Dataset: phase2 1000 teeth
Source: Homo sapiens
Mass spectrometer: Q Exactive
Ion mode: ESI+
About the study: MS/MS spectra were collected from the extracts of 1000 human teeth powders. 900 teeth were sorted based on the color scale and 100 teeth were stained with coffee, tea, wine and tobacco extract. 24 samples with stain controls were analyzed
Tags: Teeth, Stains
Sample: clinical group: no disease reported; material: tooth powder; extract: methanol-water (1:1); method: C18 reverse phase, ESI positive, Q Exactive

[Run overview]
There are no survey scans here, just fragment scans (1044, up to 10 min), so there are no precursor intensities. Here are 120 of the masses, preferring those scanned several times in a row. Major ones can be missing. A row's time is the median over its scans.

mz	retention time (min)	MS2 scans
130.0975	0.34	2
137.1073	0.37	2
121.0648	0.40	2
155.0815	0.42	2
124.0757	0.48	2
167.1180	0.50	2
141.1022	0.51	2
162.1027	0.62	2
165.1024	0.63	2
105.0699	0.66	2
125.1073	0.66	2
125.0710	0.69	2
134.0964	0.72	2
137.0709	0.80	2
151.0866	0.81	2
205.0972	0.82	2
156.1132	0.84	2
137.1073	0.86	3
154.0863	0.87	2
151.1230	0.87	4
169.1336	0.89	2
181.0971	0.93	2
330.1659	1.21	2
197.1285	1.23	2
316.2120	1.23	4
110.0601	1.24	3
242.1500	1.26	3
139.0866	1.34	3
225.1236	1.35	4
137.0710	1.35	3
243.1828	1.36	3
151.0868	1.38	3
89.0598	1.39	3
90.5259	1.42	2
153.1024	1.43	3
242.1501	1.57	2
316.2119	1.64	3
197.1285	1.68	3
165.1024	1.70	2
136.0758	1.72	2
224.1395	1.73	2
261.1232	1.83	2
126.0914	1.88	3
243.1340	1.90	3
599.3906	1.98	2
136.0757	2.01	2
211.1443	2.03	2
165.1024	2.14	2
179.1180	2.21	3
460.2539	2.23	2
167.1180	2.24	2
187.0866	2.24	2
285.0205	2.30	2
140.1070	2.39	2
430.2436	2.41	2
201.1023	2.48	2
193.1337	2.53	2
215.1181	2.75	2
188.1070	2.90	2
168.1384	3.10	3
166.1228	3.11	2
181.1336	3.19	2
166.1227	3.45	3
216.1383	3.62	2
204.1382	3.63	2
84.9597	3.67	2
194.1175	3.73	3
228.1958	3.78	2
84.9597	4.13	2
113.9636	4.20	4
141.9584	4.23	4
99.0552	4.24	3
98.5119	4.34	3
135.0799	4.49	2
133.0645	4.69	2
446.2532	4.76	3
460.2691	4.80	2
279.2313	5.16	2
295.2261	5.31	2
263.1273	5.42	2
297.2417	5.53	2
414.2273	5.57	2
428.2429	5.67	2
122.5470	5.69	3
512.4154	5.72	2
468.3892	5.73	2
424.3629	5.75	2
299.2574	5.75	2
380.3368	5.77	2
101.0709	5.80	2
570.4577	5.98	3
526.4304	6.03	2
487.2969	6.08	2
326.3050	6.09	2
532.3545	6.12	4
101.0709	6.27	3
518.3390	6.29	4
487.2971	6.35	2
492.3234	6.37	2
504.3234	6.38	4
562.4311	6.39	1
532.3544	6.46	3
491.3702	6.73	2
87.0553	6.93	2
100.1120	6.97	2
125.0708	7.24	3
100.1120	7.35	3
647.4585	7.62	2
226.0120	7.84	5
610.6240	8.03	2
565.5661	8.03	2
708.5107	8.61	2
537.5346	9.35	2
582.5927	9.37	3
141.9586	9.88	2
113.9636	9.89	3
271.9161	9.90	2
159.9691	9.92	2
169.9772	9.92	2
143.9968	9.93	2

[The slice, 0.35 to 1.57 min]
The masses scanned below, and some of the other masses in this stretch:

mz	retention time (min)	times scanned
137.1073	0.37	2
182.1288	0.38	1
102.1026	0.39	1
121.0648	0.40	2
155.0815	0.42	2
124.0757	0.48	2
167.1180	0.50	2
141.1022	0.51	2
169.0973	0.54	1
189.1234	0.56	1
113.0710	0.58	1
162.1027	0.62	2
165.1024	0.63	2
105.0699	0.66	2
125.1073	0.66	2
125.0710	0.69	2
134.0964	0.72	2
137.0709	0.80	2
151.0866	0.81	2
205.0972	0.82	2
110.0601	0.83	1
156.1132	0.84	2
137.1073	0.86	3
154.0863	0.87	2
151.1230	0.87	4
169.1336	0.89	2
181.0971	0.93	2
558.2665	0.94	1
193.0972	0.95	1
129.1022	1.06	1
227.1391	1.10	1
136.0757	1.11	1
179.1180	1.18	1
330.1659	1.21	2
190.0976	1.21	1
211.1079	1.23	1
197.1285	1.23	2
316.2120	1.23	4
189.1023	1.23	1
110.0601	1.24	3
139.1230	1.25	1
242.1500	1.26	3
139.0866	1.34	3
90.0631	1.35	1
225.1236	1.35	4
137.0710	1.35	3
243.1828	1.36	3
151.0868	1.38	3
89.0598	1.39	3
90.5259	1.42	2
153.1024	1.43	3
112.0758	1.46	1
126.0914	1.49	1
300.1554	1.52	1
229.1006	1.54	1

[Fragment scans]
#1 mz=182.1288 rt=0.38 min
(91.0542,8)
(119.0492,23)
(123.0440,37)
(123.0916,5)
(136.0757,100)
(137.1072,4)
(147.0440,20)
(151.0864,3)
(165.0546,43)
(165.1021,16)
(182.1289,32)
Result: Losses from the precursor: NH3 to 165.1021. Composition C9H16N3O+; not identified further.

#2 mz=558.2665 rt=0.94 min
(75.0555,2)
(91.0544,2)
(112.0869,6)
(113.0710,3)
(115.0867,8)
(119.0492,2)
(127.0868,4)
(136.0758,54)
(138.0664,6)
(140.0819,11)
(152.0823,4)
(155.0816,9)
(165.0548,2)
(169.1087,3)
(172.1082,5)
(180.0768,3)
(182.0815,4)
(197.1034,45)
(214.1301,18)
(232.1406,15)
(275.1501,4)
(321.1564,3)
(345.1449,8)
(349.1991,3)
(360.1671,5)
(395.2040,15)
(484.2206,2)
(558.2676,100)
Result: Fragments: 395.2040 C17H27N6O5+, 214.1301 C8H16N5O2+, 197.1034 C8H13N4O2+, 136.0758 C8H10NO+. Ion C26H36N7O7+, likely [M+H]+ of C26H35N7O7; structure open. Confidence 1.00. Class: Polypeptides.
Candidates for C26H35N7O7 [M+H]+, with the chance of each:
0.13 N=C(N)NCCCC(NC(=O)CN)C(=O)NC(Cc1ccc(O)cc1)C(=O)NC(Cc1ccc(O)cc1)C(=O)O (in silico)
0.87 something else

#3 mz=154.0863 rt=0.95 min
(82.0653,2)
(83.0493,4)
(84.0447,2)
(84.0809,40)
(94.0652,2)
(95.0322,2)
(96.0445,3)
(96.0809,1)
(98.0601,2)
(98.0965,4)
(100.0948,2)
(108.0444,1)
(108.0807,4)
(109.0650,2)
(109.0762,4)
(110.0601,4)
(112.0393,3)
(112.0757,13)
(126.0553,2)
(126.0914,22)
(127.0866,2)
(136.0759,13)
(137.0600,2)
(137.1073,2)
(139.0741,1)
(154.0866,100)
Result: Composition C8H12NO2+; not identified further. Confidence 0.98.

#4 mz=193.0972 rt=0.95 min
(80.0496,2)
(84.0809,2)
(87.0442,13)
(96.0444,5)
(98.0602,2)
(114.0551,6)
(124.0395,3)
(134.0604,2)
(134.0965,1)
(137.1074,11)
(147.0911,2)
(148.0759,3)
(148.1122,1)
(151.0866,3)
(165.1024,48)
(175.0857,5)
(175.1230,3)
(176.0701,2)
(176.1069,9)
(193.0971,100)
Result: Peaks explained: 165.1024 C9H13N2O+, 87.0442 C4H7O2+. Composition C10H13N2O2+; not identified further. Confidence 0.98.

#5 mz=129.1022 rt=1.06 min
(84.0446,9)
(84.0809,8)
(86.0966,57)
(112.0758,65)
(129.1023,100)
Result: Composition C6H13N2O+; not identified further. Confidence 1.00.

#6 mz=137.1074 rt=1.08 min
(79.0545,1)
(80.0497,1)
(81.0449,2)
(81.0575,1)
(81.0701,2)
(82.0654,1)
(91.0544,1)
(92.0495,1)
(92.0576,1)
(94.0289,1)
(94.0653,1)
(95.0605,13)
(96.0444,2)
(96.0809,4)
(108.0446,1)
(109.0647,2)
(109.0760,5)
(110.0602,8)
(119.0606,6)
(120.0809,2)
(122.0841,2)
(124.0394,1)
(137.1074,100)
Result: Composition C8H13N2+; not identified further. Confidence 0.97.

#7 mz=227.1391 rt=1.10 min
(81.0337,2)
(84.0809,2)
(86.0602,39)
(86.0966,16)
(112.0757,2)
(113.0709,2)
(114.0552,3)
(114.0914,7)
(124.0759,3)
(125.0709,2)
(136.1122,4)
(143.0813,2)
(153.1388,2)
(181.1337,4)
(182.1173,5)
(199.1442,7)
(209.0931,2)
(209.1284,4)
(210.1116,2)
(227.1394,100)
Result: Tentative: cyclo(L-Leu-L-4-Hyp) (C11H18N2O3, [M+H]+), CC(C)CC1NC(=O)C2CC(O)CN2C1=O, or a close isomer.

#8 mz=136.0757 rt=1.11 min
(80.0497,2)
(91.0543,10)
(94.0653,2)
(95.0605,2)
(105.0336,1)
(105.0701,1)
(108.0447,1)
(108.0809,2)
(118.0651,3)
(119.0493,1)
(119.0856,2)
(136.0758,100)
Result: Assigned ions: 118.0651 C8H8N+, 108.0809 C7H10N+, 105.0336 C7H5O+, 94.0653 C6H8N+, 91.0543 C7H7+, 80.0497 C5H6N+. Composition C8H10NO+; not identified further. Confidence 1.00.

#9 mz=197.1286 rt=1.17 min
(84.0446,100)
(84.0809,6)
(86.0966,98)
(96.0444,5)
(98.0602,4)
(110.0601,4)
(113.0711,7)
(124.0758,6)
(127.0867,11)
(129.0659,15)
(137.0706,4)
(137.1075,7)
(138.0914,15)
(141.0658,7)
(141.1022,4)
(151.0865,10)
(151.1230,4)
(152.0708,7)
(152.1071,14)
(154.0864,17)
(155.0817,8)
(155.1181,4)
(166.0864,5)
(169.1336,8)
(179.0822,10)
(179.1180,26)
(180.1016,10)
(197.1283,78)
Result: Assigned product ions: 86.0966 C5H12N+, 84.0446 C4H6NO+. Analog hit: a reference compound | C=CC=CC(=O)NCCCCCN | [M+H]+ | delta +13.9793 | +O -H2. Ion C10H17N2O2+, neutral C10H16N2O2. Treat the relationship as a lead only.

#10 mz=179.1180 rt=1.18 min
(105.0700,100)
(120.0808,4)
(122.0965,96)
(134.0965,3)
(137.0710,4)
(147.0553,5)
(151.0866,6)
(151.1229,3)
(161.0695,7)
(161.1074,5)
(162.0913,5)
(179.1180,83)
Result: Assigned product ions: 162.0913 C10H12NO+, 161.1074 C10H13N2+, 151.0866 C8H11N2O+, 122.0965 C8H12N+, 120.0808 C8H10N+, 105.0700 C8H9+. Composition C10H15N2O+; not identified further. Confidence 1.00. Class: Carboxylic acids and derivatives.

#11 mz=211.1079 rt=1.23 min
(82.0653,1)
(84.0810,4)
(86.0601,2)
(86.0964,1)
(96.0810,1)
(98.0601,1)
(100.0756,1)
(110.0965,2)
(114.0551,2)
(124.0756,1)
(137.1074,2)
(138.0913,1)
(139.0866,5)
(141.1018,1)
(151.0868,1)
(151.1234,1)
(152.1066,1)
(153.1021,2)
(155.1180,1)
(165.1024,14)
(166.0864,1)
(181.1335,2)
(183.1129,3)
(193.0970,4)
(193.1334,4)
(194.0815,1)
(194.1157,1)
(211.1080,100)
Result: Composition C10H15N2O3+; not identified further. Confidence 0.99.
Candidates for C10H14N2O3 [M+H]+, with the chance of each:
0.11 Cyclic-Pro-hyp, O=C1C2CC(O)CN2C(=O)C2CCCN12
0.89 something else

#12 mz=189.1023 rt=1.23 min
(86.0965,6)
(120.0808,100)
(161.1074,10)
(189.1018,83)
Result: Composition C11H13N2O+; not identified further. Confidence 1.00.

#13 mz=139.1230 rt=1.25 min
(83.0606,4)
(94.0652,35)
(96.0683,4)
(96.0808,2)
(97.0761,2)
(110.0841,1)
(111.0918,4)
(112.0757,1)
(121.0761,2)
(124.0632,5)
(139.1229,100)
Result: Composition C8H15N2+; not identified further. Confidence 1.00.

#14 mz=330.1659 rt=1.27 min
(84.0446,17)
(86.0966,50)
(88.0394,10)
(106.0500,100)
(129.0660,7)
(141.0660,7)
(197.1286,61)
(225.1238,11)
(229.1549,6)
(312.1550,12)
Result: Composition C14H24N3O6+; not identified further. Confidence 1.00. Class: Carboxylic acids and derivatives.
Candidates, with the chance of each:
0.12 Glu-Leu-Ser, CC(C)CC(NC(=O)C(N)CCC(=O)O)C(=O)NC(CO)C(=O)O as [M+H-H2O]+
0.07 CC(C)CC(NC(=O)C1CCC(=O)N1)C(=O)NC(CO)C(=O)O as [M+H]+ (in silico)
0.04 Glu-Ile-Ser, CCC(C)C(NC(=O)C(N)CCC(=O)O)C(=O)NC(CO)C(=O)O as [M+H-H2O]+
0.77 something else

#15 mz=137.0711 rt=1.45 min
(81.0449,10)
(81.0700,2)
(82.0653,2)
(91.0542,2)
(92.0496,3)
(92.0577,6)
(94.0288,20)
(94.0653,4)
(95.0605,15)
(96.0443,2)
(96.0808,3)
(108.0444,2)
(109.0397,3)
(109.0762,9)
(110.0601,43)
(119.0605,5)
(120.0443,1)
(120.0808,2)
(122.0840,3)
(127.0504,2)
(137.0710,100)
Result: Assigned ions: 119.0605 C7H7N2+, 110.0601 C6H8NO+, 109.0762 C6H9N2+, 95.0605 C5H7N2+, 94.0288 C5H4NO+, 81.0449 C4H5N2+. Composition C7H9N2O+; not identified further. Confidence 1.00.

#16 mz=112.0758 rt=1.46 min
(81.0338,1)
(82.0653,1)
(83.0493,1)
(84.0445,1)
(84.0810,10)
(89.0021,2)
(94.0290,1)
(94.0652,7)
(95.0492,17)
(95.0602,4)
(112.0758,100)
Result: Composition C6H10NO+; not identified further. Confidence 1.00.

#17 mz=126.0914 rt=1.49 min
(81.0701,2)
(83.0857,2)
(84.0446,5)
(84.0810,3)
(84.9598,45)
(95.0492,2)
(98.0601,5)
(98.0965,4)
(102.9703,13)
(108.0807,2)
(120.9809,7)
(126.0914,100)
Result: Losses from the precursor: C2H4 to 98.0601, C3H6 to 84.0446. Fragment formulas: 98.0965 C6H12N+, 98.0601 C5H8NO+, 84.0446 C4H6NO+. Composition C7H12NO+; not identified further.

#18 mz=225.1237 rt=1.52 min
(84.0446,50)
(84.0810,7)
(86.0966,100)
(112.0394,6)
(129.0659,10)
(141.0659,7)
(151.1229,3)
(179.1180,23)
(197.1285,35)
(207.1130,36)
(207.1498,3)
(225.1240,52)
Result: Composition C11H17N2O3+; not identified further. Confidence 0.99.

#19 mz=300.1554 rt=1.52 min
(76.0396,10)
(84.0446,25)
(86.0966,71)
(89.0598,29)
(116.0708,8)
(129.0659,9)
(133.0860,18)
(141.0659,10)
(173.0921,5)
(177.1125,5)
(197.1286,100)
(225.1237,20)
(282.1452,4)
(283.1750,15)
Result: Peaks explained: 197.1286 C10H17N2O2+, 86.0966 C5H12N+. Ion C13H22N3O5+, likely [M+H]+ of C13H21N3O5; structure open. Confidence 0.86.

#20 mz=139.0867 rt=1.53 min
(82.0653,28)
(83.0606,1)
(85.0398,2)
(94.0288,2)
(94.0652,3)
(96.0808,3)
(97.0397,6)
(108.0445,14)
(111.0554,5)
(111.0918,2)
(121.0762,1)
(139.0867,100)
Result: Composition C7H11N2O+; not identified further. Confidence 1.00.
Candidates for C7H10N2O [M+H]+, with the chance of each:
0.11 2-methyl-5-prop-2-enyl-4H-pyrazol-3-one, C=CCC1=NN(C)C(=O)C1
0.04 3,6-dimethyl-4-methylidene-1H-pyrimidin-2-one, C=C1C=C(C)NC(=O)N1C
0.04 1-methyl-4,5-dimethylidene-1,3-diazinan-2-one, C=C1CN(C)C(=O)NC1=C
0.81 something else

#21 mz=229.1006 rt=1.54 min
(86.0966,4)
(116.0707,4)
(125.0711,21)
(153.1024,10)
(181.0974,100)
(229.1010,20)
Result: Ion C10H17N2O2S+, likely [M+H]+ of C10H16N2O2S; structure open. Confidence 0.99. Class: Carboxylic acids and derivatives.
Candidates for C10H16N2O2S [M+H]+, with the chance of each:
0.47 cyclo(methionylpropyl), CSCCC1NC(=O)C2CCCN2C1=O
0.53 something else

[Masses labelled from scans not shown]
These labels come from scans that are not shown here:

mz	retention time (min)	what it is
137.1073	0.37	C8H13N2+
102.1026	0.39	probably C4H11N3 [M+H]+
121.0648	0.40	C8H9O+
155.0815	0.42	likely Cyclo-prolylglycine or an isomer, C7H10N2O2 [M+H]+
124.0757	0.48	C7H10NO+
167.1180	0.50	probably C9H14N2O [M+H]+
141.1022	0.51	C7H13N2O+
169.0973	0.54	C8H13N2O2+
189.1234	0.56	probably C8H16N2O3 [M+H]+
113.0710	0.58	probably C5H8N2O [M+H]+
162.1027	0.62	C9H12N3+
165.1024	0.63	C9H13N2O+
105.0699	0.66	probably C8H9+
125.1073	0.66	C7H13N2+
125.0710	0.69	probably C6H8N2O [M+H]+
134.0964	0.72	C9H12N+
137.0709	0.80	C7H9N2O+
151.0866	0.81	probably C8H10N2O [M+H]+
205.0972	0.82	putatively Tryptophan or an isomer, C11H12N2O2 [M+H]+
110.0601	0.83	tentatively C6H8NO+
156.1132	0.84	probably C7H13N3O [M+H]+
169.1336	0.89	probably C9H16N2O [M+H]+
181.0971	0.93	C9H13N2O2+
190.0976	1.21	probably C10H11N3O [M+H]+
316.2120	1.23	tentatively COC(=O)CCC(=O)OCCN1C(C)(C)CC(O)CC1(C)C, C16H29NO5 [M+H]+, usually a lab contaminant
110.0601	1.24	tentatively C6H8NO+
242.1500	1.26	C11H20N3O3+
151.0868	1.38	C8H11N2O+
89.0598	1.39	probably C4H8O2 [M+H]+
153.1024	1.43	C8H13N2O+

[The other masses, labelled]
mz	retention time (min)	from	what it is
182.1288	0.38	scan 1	probably C9H16N3O+
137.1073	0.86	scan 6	C8H13N2+
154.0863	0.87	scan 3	C8H12NO2+
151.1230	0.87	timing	probably [M+H-H2O]+ of the molecule that gives 169.1336 (C9H16N2O)
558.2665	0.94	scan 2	probably C26H35N7O7 [M+H]+
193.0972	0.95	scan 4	C10H13N2O2+
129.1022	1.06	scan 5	C6H13N2O+
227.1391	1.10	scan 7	tentatively cyclo(L-Leu-L-4-Hyp) or an isomer, C11H18N2O3 [M+H]+
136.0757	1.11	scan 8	C8H10NO+
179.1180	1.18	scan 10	C10H15N2O+
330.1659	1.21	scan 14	C14H24N3O6+
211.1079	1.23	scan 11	C10H15N2O3+
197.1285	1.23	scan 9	probably C10H16N2O2 [M+H]+
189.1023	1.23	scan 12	C11H13N2O+
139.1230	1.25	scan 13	C8H15N2+
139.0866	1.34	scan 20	C7H11N2O+
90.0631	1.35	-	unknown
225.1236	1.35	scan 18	C11H17N2O3+
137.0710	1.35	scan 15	C7H9N2O+
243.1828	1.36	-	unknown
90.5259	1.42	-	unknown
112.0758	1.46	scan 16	C6H10NO+
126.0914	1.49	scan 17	probably C7H12NO+
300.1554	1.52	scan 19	probably C13H21N3O5 [M+H]+
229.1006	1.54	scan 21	probably C10H16N2O2S [M+H]+

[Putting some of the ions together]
- At 0.89 min, 2 masses probably come from one molecule, C9H16N2O: 169.1336 [M+H]+ and 151.1230 [M+H-H2O]+.